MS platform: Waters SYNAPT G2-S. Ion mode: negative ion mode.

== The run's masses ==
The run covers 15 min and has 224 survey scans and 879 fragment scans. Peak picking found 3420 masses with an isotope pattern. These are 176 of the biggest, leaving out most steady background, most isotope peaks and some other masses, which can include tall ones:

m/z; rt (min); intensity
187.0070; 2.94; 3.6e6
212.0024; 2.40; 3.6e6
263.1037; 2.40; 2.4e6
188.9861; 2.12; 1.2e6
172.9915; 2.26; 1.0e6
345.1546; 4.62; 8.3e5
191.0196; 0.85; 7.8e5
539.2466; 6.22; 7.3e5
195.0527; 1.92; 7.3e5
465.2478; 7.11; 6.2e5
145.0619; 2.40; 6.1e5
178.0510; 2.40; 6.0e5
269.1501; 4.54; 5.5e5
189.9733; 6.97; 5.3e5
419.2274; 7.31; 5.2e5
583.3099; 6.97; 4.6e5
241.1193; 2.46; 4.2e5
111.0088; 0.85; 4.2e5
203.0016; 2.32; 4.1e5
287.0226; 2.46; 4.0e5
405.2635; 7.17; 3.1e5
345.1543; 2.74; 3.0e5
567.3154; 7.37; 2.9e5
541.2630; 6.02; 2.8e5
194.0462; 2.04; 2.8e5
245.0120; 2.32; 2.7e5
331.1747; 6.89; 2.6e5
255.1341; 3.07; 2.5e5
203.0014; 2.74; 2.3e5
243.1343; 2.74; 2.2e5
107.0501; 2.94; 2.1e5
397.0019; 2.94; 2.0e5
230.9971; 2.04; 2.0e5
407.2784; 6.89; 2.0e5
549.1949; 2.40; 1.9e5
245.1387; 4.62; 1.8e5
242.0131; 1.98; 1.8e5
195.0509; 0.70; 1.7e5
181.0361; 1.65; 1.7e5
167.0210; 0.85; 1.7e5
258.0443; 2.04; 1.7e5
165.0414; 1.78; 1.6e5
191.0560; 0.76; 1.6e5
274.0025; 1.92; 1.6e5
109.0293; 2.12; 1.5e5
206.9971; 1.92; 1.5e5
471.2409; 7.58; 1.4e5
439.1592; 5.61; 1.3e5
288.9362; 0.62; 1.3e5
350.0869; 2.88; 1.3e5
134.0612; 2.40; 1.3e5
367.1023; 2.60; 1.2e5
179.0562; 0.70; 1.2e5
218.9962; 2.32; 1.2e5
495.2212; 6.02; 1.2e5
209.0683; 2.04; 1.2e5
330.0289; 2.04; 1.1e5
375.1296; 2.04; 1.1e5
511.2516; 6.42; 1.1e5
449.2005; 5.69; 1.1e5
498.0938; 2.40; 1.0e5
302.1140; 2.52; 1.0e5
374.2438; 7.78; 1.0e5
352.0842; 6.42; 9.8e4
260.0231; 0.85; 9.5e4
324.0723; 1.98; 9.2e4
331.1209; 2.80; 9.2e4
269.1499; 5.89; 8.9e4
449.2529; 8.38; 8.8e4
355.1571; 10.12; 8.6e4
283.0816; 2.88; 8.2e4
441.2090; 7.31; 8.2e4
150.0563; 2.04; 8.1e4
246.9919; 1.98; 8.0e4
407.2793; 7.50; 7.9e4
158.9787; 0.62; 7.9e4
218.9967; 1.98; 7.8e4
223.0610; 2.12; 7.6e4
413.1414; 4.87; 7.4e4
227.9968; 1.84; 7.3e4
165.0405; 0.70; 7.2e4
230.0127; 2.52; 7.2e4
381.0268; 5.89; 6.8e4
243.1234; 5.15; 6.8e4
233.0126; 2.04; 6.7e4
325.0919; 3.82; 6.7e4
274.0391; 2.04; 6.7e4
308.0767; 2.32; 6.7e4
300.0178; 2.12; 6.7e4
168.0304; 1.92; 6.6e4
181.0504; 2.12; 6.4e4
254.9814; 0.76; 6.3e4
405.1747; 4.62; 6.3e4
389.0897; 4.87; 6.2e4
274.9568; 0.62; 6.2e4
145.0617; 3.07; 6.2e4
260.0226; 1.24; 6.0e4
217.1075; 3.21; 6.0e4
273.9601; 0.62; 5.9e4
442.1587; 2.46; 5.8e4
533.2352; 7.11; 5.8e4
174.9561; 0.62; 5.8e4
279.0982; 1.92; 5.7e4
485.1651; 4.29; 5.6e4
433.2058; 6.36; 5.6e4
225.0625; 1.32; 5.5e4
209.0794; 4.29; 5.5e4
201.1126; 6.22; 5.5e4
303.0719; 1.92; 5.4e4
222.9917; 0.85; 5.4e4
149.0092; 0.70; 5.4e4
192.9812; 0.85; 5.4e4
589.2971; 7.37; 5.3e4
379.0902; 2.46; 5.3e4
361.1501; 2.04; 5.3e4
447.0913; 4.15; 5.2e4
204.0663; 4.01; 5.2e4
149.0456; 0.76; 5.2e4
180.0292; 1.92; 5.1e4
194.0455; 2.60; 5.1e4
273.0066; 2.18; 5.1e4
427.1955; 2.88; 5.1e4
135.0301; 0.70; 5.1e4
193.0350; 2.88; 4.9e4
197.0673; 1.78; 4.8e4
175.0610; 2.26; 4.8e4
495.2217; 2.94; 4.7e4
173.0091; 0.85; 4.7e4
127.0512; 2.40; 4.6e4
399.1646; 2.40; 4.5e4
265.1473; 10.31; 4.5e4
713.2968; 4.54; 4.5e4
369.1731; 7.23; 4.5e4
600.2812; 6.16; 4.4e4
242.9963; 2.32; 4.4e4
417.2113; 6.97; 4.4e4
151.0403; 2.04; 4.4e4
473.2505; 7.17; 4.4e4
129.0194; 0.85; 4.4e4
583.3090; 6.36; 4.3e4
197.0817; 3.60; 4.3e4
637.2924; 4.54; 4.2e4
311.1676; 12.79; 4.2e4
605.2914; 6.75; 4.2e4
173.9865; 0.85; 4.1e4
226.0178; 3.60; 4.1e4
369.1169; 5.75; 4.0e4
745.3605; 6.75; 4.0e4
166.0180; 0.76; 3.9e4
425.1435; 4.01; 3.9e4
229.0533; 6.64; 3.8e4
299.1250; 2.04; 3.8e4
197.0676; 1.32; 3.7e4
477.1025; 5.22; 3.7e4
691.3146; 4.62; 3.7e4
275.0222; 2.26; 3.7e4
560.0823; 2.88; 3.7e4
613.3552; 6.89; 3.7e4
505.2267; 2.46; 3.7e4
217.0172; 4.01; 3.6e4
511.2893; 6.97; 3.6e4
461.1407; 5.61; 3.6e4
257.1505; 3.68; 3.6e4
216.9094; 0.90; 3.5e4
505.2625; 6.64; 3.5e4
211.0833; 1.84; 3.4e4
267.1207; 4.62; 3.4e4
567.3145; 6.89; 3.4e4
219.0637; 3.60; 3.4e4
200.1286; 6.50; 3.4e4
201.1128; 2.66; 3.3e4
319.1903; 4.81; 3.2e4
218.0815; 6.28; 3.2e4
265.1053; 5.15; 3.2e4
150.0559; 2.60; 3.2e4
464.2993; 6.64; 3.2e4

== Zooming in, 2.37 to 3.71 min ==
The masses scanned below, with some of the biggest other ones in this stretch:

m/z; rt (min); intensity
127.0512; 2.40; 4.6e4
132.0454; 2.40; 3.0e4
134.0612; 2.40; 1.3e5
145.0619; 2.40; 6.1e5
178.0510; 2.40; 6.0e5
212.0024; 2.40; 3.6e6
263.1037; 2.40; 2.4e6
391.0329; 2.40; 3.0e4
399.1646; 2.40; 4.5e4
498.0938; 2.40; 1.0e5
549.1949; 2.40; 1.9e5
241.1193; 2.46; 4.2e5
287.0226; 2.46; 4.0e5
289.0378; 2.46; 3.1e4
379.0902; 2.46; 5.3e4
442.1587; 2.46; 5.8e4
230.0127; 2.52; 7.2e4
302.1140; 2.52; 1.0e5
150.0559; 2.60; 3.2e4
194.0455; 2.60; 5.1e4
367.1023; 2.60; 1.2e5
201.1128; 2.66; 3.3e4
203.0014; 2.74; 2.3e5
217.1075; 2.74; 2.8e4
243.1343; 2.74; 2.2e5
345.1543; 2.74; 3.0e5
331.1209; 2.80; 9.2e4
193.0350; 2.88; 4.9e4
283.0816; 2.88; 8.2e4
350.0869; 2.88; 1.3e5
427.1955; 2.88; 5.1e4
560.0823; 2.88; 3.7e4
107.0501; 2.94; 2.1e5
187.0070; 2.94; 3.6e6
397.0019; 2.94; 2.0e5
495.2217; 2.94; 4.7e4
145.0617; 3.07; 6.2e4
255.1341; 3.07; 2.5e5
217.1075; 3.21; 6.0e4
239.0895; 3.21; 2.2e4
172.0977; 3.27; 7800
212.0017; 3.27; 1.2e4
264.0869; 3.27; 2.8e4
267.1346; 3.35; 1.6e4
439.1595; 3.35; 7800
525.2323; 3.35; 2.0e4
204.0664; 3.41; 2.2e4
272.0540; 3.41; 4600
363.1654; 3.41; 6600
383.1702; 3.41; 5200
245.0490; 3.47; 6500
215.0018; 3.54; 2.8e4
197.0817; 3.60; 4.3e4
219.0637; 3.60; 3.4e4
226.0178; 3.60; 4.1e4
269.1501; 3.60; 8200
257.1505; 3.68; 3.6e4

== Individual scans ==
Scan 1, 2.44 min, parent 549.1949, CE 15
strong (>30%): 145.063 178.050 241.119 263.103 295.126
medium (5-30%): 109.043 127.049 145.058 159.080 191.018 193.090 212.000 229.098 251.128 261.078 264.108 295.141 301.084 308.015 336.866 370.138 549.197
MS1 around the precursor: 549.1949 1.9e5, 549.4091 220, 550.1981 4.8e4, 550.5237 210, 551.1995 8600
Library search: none. No confident formula.

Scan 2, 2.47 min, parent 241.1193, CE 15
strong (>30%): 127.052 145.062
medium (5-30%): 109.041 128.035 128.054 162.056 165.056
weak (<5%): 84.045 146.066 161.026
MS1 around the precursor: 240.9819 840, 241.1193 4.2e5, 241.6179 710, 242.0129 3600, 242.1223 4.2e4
Ion C11H17N2O4-, likely [M-H]- of C11H18N2O4; structure open. Estimated probability 0.97. Class: Carboxylic acids and derivatives.
Structure candidates for C11H18N2O4 [M-H]-, most likely first:
- CCC=CCC(=O)NC(CCC(N)=O)C(=O)O (in silico): 0.12
- not listed: 0.88
Annotated peaks:
- 84.045: C4H6NO-
- 109.041: C5H5N2O-
- 127.052: C5H7N2O2-
- 128.035: C5H6NO3-
- 145.062: C5H9N2O3- (loss of C6H8O)
- 162.056: C9H8NO2-
- 165.056: C9H9O3- (loss of C2H8N2O)

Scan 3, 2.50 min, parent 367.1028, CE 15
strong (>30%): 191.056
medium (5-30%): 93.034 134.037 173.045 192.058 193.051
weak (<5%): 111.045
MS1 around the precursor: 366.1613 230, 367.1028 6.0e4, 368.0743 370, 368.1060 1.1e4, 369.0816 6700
Neutral formula C17H20O9 ([M-H]-); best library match 3-O-Feruloylquinic acid, SMILES COc1cc(C=CC(=O)OC2CC(O)(C(=O)O)CC(O)C2O)ccc1O.
Annotated peaks:
- 93.034: C6H5O-
- 111.045: C6H7O2-
- 173.045: C7H9O5- (piece *C1CC(O)(C(=O)O)CC(O)C1O)
- 191.056: C7H11O6- quinate
- 193.051: C10H9O4- (piece *OC(=O)C=Cc1ccc(O)c(OC)c1)

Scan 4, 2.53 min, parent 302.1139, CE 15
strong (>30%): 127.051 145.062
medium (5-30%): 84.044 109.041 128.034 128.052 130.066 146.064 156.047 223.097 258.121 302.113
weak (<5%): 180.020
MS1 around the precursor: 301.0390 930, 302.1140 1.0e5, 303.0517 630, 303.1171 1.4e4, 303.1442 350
Ion C15H16N3O4-, likely [M-H]- of C15H17N3O4; structure open. Estimated probability 0.96. Class: Carboxylic acids and derivatives.
Structure candidates for C15H17N3O4 [M-H]-, most likely first:
- NC(=O)CCC(NC(=O)Cc1cc2ccccc2[nH]1)C(=O)O: 0.52
- indol-3-ylacetylglutamine, NC(=O)CCC(NC(=O)Cc1c[nH]c2ccccc12)C(=O)O: 0.14
- not listed: 0.34
Annotated peaks:
- 109.041: C5H5N2O-
- 127.051: C5H7N2O2-
- 128.034: C5H6NO3-
- 130.066: C9H8N-
- 145.062: C5H9N2O3-
- 302.113: C15H16N3O4- (precursor)

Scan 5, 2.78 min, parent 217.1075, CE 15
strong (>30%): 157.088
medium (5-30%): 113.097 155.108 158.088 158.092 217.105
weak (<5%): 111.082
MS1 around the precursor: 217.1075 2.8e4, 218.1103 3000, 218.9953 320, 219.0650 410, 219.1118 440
Ion formula C10H17O5-; adduct and structure open. Estimated probability 1.00.
Annotated peaks:
- 111.082: C7H11O-
- 113.097: C7H13O-
- 155.108: C9H15O2- (loss of CH2O3)
- 157.088: C8H13O3- (loss of C2H4O2)

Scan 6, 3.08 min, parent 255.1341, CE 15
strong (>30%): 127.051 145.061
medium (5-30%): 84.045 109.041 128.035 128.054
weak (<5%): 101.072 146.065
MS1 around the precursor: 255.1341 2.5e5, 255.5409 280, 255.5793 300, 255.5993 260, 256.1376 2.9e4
Ion C12H19N2O4-, likely [M-H]- of C12H20N2O4; structure open. Estimated probability 0.98. Class: Carboxylic acids and derivatives.
Structure candidates for C12H20N2O4 [M-H]-, most likely first:
- 5-amino-2-(hept-3-enoylamino)-5-oxopentanoic acid, CCCC=CCC(=O)NC(CCC(N)=O)C(=O)O (in silico): 0.14
- N(2)-[(2E)-3-methylhex-2-enoyl]-glutamine, CCCC(C)=CC(=O)NC(CCC(N)=O)C(=O)O: 0.11
- not listed: 0.75
Annotated peaks:
- 84.045: C4H6NO-
- 101.072: C4H9N2O-
- 109.041: C5H5N2O-
- 127.051: C5H7N2O2-
- 128.035: C5H6NO3-
- 145.061: C5H9N2O3-

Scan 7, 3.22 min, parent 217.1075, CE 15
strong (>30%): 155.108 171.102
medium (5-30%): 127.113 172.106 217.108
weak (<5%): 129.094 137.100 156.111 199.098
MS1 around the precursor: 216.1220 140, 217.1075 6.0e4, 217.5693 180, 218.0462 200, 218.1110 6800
Ion formula C10H17O5-; adduct and structure open. Estimated probability 1.00.
Annotated peaks:
- 127.113: C8H15O- (loss of C2H2O4)
- 155.108: C9H15O2- (loss of CH2O3)
- 171.102: C9H15O3- (loss of CH2O2)
- 199.098: C10H15O4- (loss of H2O)
- 217.108: C10H17O5- (precursor)

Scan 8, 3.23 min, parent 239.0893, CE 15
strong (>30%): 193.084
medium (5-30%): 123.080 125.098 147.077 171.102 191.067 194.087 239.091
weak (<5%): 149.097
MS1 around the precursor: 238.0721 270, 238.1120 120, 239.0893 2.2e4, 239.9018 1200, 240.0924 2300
Ion formula C10H16NaO5-; adduct and structure open. Another ion of the same compound would help confirm this. Estimated probability 0.97.
Annotated peaks:
- 125.098: C8H13O-
- 171.102: C9H15O3- (loss of CHNaO2)
- 193.084: C9H14NaO3- (loss of CH2O2)
- 239.091: C10H16NaO5- (precursor)

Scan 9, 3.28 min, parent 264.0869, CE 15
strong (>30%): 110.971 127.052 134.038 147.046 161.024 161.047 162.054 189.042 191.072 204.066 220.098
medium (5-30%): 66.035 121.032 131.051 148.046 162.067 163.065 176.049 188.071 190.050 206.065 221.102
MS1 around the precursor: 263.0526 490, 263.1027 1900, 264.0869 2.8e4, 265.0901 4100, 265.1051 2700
Ion formula probably C13H14NO5-. Estimated probability 0.71.
Annotated peaks:
- 66.035: C4H4N-
- 131.051: C9H7O-
- 147.046: C9H7O2-
- 161.024: C9H5O3-
- 161.047: C6H9O5-
- 188.071: C11H10NO2- (loss of C2H4O3)
- 190.050: C10H8NO3- (loss of C3H6O2)
- 191.072: C11H11O3- (loss of C2H3NO2)
- 204.066: C11H10NO3- (loss of C2H4O2)
- 220.098: C12H14NO3- (loss of CO2)

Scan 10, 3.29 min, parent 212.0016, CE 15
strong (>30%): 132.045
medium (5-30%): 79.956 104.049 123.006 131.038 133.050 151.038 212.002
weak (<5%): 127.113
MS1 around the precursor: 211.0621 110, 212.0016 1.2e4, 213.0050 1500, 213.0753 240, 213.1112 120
[M-H]- of C8H7NO4S; a weak lead is Indoxyl sulfate, O=S(=O)(O)Oc1c[nH]c2ccccc12 or something close to it. This scan alone may not settle the call. Estimated probability 0.52.
Structure candidates for C8H7NO4S [M-H]-, most likely first:
- Indoxyl sulfate, O=S(=O)(O)Oc1c[nH]c2ccccc12: 0.47
- not listed: 0.53
Annotated peaks:
- 132.045: C8H6NO- (loss of SO3)
- 212.002: C8H6NO4S- (precursor)

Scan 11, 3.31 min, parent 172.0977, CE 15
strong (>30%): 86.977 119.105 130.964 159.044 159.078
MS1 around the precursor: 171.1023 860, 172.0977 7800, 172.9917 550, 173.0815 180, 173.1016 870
Ion formula probably C8H14NO3-. Some main peaks are unassigned, so the spectrum may be mixed.

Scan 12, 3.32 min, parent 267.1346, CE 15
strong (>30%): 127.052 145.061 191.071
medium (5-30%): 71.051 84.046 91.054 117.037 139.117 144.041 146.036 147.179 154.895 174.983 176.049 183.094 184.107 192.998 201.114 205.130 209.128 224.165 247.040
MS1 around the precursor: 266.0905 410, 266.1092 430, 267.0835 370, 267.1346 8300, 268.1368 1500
Ion C13H19N2O4-, likely [M-H]- of C13H20N2O4; structure open. This scan alone may not settle the call. Estimated probability 0.75.
Annotated peaks:
- 71.051: C4H7O-
- 84.046: C4H6NO-
- 91.054: C7H7-
- 127.052: C5H7N2O2-
- 145.061: C5H9N2O3-
- 183.094: C12H11N2-
- 191.071: C11H11O3- (loss of C2H8N2O)
- 201.114: C10H17O4- (loss of C3H2N2)

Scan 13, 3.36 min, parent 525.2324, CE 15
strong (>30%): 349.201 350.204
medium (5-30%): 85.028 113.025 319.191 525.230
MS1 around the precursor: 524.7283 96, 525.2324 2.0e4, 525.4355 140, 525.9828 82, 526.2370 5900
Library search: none. No confident formula. Mass differences fit C6H8O6 to 349.201.

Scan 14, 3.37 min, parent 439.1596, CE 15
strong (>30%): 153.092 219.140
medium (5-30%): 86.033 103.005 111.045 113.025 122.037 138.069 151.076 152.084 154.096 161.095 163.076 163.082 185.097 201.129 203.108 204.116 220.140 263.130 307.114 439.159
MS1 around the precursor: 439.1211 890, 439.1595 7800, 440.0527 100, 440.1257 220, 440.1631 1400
Ion C21H27O10-, likely [M-H]- of C21H28O10; structure open. Estimated probability 0.84.
Structure candidates for C21H28O10 [M-H]-, most likely first:
- CC(C=CC1(O)C(C)=CC(=O)CC1(C)C)=CC(=O)OC1OC(C(=O)O)C(O)C(O)C1O (in silico): 0.15
- not listed: 0.85
Annotated peaks:
- 103.005: C3H3O4-
- 111.045: C6H7O2-
- 113.025: C5H5O3-
- 151.076: C9H11O2-
- 153.092: C9H13O2-
- 163.076: C10H11O2-
- 185.097: C13H13O-
- 201.129: C14H17O-
- 203.108: C13H15O2-
- 219.140: C14H19O2-
- 263.130: C15H19O4-
- 439.159: C21H27O10- (precursor)

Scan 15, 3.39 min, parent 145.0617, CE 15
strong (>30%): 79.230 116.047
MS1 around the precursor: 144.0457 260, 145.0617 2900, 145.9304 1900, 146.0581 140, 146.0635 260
This mass peaks at the same time as that of scan 6, whose fragments include this mass, so it may be a piece broken off in the ion source. From this scan alone: Ion formula probably C5H9N2O3-. This scan alone may not settle the call.

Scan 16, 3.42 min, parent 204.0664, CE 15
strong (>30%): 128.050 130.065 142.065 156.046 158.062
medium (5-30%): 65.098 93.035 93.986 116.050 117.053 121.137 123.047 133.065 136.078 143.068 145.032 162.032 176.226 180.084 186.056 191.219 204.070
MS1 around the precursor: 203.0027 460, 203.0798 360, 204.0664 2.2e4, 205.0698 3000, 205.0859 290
Ion formula C11H10NO3-; adduct and structure open. Estimated probability 1.00. Class: Indoles and derivatives.
Annotated peaks:
- 93.035: C6H5O-
- 116.050: C8H6N- (loss of C3H4O3)
- 123.047: C7H7O2- (loss of C4H3NO)
- 128.050: C9H6N- (loss of C2H4O3)
- 133.065: C9H9O- (loss of C2HNO2)
- 142.065: C10H8N- (loss of CH2O3)
- 156.046: C10H6NO- (loss of CH4O2)
- 158.062: C10H8NO- (loss of CH2O2)
- 186.056: C11H8NO2- (loss of H2O)

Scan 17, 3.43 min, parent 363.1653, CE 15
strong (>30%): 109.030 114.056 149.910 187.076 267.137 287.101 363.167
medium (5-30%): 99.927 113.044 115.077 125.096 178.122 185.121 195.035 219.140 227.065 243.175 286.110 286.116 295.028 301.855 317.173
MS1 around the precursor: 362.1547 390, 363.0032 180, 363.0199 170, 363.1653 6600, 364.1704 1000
Ion formula C16H27O9-; adduct and structure open. This scan alone may not settle the call. Some main peaks are unassigned, so the spectrum may be mixed.

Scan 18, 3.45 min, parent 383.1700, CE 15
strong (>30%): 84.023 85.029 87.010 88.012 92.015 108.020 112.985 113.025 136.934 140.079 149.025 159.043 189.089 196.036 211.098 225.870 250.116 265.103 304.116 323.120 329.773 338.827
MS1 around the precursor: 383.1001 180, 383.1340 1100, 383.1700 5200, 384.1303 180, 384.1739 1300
Ion formula probably C19H27O8-. Another ion of the same compound would help confirm this. Some main peaks are unassigned, so the spectrum may be mixed.

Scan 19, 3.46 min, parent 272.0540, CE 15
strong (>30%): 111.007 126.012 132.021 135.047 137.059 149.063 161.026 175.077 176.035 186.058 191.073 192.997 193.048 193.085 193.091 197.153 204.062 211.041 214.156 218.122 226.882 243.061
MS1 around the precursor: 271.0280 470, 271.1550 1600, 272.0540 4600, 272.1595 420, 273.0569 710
Ion formula probably C12H11NNaO5-. Another ion of the same compound would help confirm this. Some main peaks are unassigned, so the spectrum may be mixed.

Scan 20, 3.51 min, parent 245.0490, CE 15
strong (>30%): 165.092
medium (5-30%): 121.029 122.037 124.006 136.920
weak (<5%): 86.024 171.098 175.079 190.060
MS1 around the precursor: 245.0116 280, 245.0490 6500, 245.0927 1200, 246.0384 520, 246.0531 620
Ion C10H13O5S-, likely [M-H]- of C10H14O5S; structure open. This scan alone may not settle the call. Estimated probability 0.77.
Annotated peaks:
- 121.029: C7H5O2-
- 165.092: C10H13O2- (loss of SO3)

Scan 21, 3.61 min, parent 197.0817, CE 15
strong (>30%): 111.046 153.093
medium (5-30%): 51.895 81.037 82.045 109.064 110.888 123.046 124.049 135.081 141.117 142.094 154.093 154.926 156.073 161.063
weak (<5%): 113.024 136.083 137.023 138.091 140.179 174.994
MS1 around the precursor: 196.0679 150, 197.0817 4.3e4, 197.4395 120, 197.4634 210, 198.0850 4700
Ion formula C10H13O4-; adduct and structure open. This scan alone may not settle the call. Estimated probability 0.95.
Annotated peaks:
- 111.046: C6H7O2- (loss of C4H6O2)
- 113.024: C5H5O3- (loss of C5H8O)
- 123.046: C7H7O2- (loss of C3H6O2)
- 135.081: C9H11O- (loss of CH2O3)
- 137.023: C7H5O3- (loss of C3H8O)
- 153.093: C9H13O2- (loss of CO2)

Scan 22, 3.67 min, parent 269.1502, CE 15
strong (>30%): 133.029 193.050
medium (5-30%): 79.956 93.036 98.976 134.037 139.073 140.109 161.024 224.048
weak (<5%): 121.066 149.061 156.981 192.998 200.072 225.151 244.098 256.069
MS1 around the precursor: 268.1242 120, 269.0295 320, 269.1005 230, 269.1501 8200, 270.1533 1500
Ion formula C13H21N2O4-; adduct and structure open. This scan alone may not settle the call. Some main peaks are unassigned, so the spectrum may be mixed.

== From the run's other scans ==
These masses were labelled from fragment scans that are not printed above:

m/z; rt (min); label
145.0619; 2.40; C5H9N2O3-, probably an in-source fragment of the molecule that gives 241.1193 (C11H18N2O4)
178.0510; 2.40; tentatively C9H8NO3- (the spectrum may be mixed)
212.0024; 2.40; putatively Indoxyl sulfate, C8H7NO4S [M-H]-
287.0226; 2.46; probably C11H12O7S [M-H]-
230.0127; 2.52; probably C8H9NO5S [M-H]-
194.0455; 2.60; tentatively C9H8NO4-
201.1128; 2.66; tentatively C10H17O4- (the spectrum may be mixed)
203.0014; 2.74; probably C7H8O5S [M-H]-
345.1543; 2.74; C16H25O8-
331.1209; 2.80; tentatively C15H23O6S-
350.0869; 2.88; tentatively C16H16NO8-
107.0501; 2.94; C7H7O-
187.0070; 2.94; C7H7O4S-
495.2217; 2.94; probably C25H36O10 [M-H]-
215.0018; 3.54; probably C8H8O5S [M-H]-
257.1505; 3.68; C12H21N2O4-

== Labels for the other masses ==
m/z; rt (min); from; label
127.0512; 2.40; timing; probably an in-source fragment of the molecule that gives 241.1193 (C11H18N2O4)
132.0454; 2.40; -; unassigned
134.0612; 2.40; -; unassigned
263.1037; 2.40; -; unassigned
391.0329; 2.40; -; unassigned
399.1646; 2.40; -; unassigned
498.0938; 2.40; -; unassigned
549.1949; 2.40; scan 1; unassigned
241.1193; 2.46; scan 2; probably C11H18N2O4 [M-H]-
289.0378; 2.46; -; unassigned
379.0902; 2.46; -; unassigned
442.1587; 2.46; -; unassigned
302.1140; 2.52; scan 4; probably C15H17N3O4 [M-H]-
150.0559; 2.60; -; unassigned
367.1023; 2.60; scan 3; putatively 3-O-Feruloylquinic acid, C17H20O9 [M-H]-
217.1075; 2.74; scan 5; C10H17O5-
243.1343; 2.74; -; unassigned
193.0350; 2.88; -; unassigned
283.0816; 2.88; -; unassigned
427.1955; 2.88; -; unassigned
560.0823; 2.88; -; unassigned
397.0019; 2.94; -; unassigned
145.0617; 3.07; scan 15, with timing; C5H9N2O3-, probably an in-source fragment of the molecule that gives 255.1341 (C12H20N2O4)
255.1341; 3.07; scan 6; probably C12H20N2O4 [M-H]-
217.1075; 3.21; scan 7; C10H17O5-
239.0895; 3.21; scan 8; probably C10H16NaO5-
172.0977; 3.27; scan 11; tentatively C8H14NO3- (the spectrum may be mixed)
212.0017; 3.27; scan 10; tentatively Indoxyl sulfate or an isomer, C8H7NO4S [M-H]-
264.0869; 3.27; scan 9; tentatively C13H14NO5-
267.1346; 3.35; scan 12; probably C13H20N2O4 [M-H]-
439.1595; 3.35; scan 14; probably C21H28O10 [M-H]-
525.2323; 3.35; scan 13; unassigned
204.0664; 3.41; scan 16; C11H10NO3-
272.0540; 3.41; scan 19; tentatively C12H11NNaO5- (the spectrum may be mixed)
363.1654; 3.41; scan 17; probably C16H27O9- (the spectrum may be mixed)
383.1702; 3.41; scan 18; tentatively C19H27O8- (the spectrum may be mixed)
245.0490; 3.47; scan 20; probably C10H14O5S [M-H]-
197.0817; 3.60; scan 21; probably C10H13O4-
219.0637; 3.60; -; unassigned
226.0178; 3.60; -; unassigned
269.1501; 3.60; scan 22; probably C13H21N2O4- (the spectrum may be mixed)

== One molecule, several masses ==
- At 2.46 min, 3 masses probably come from one molecule, C11H18N2O4: 241.1193 [M-H]-, 127.0512 fragment and 145.0619 fragment.
- At 3.07 min, 2 masses probably come from one molecule, C12H20N2O4: 255.1341 [M-H]- and 145.0617 fragment.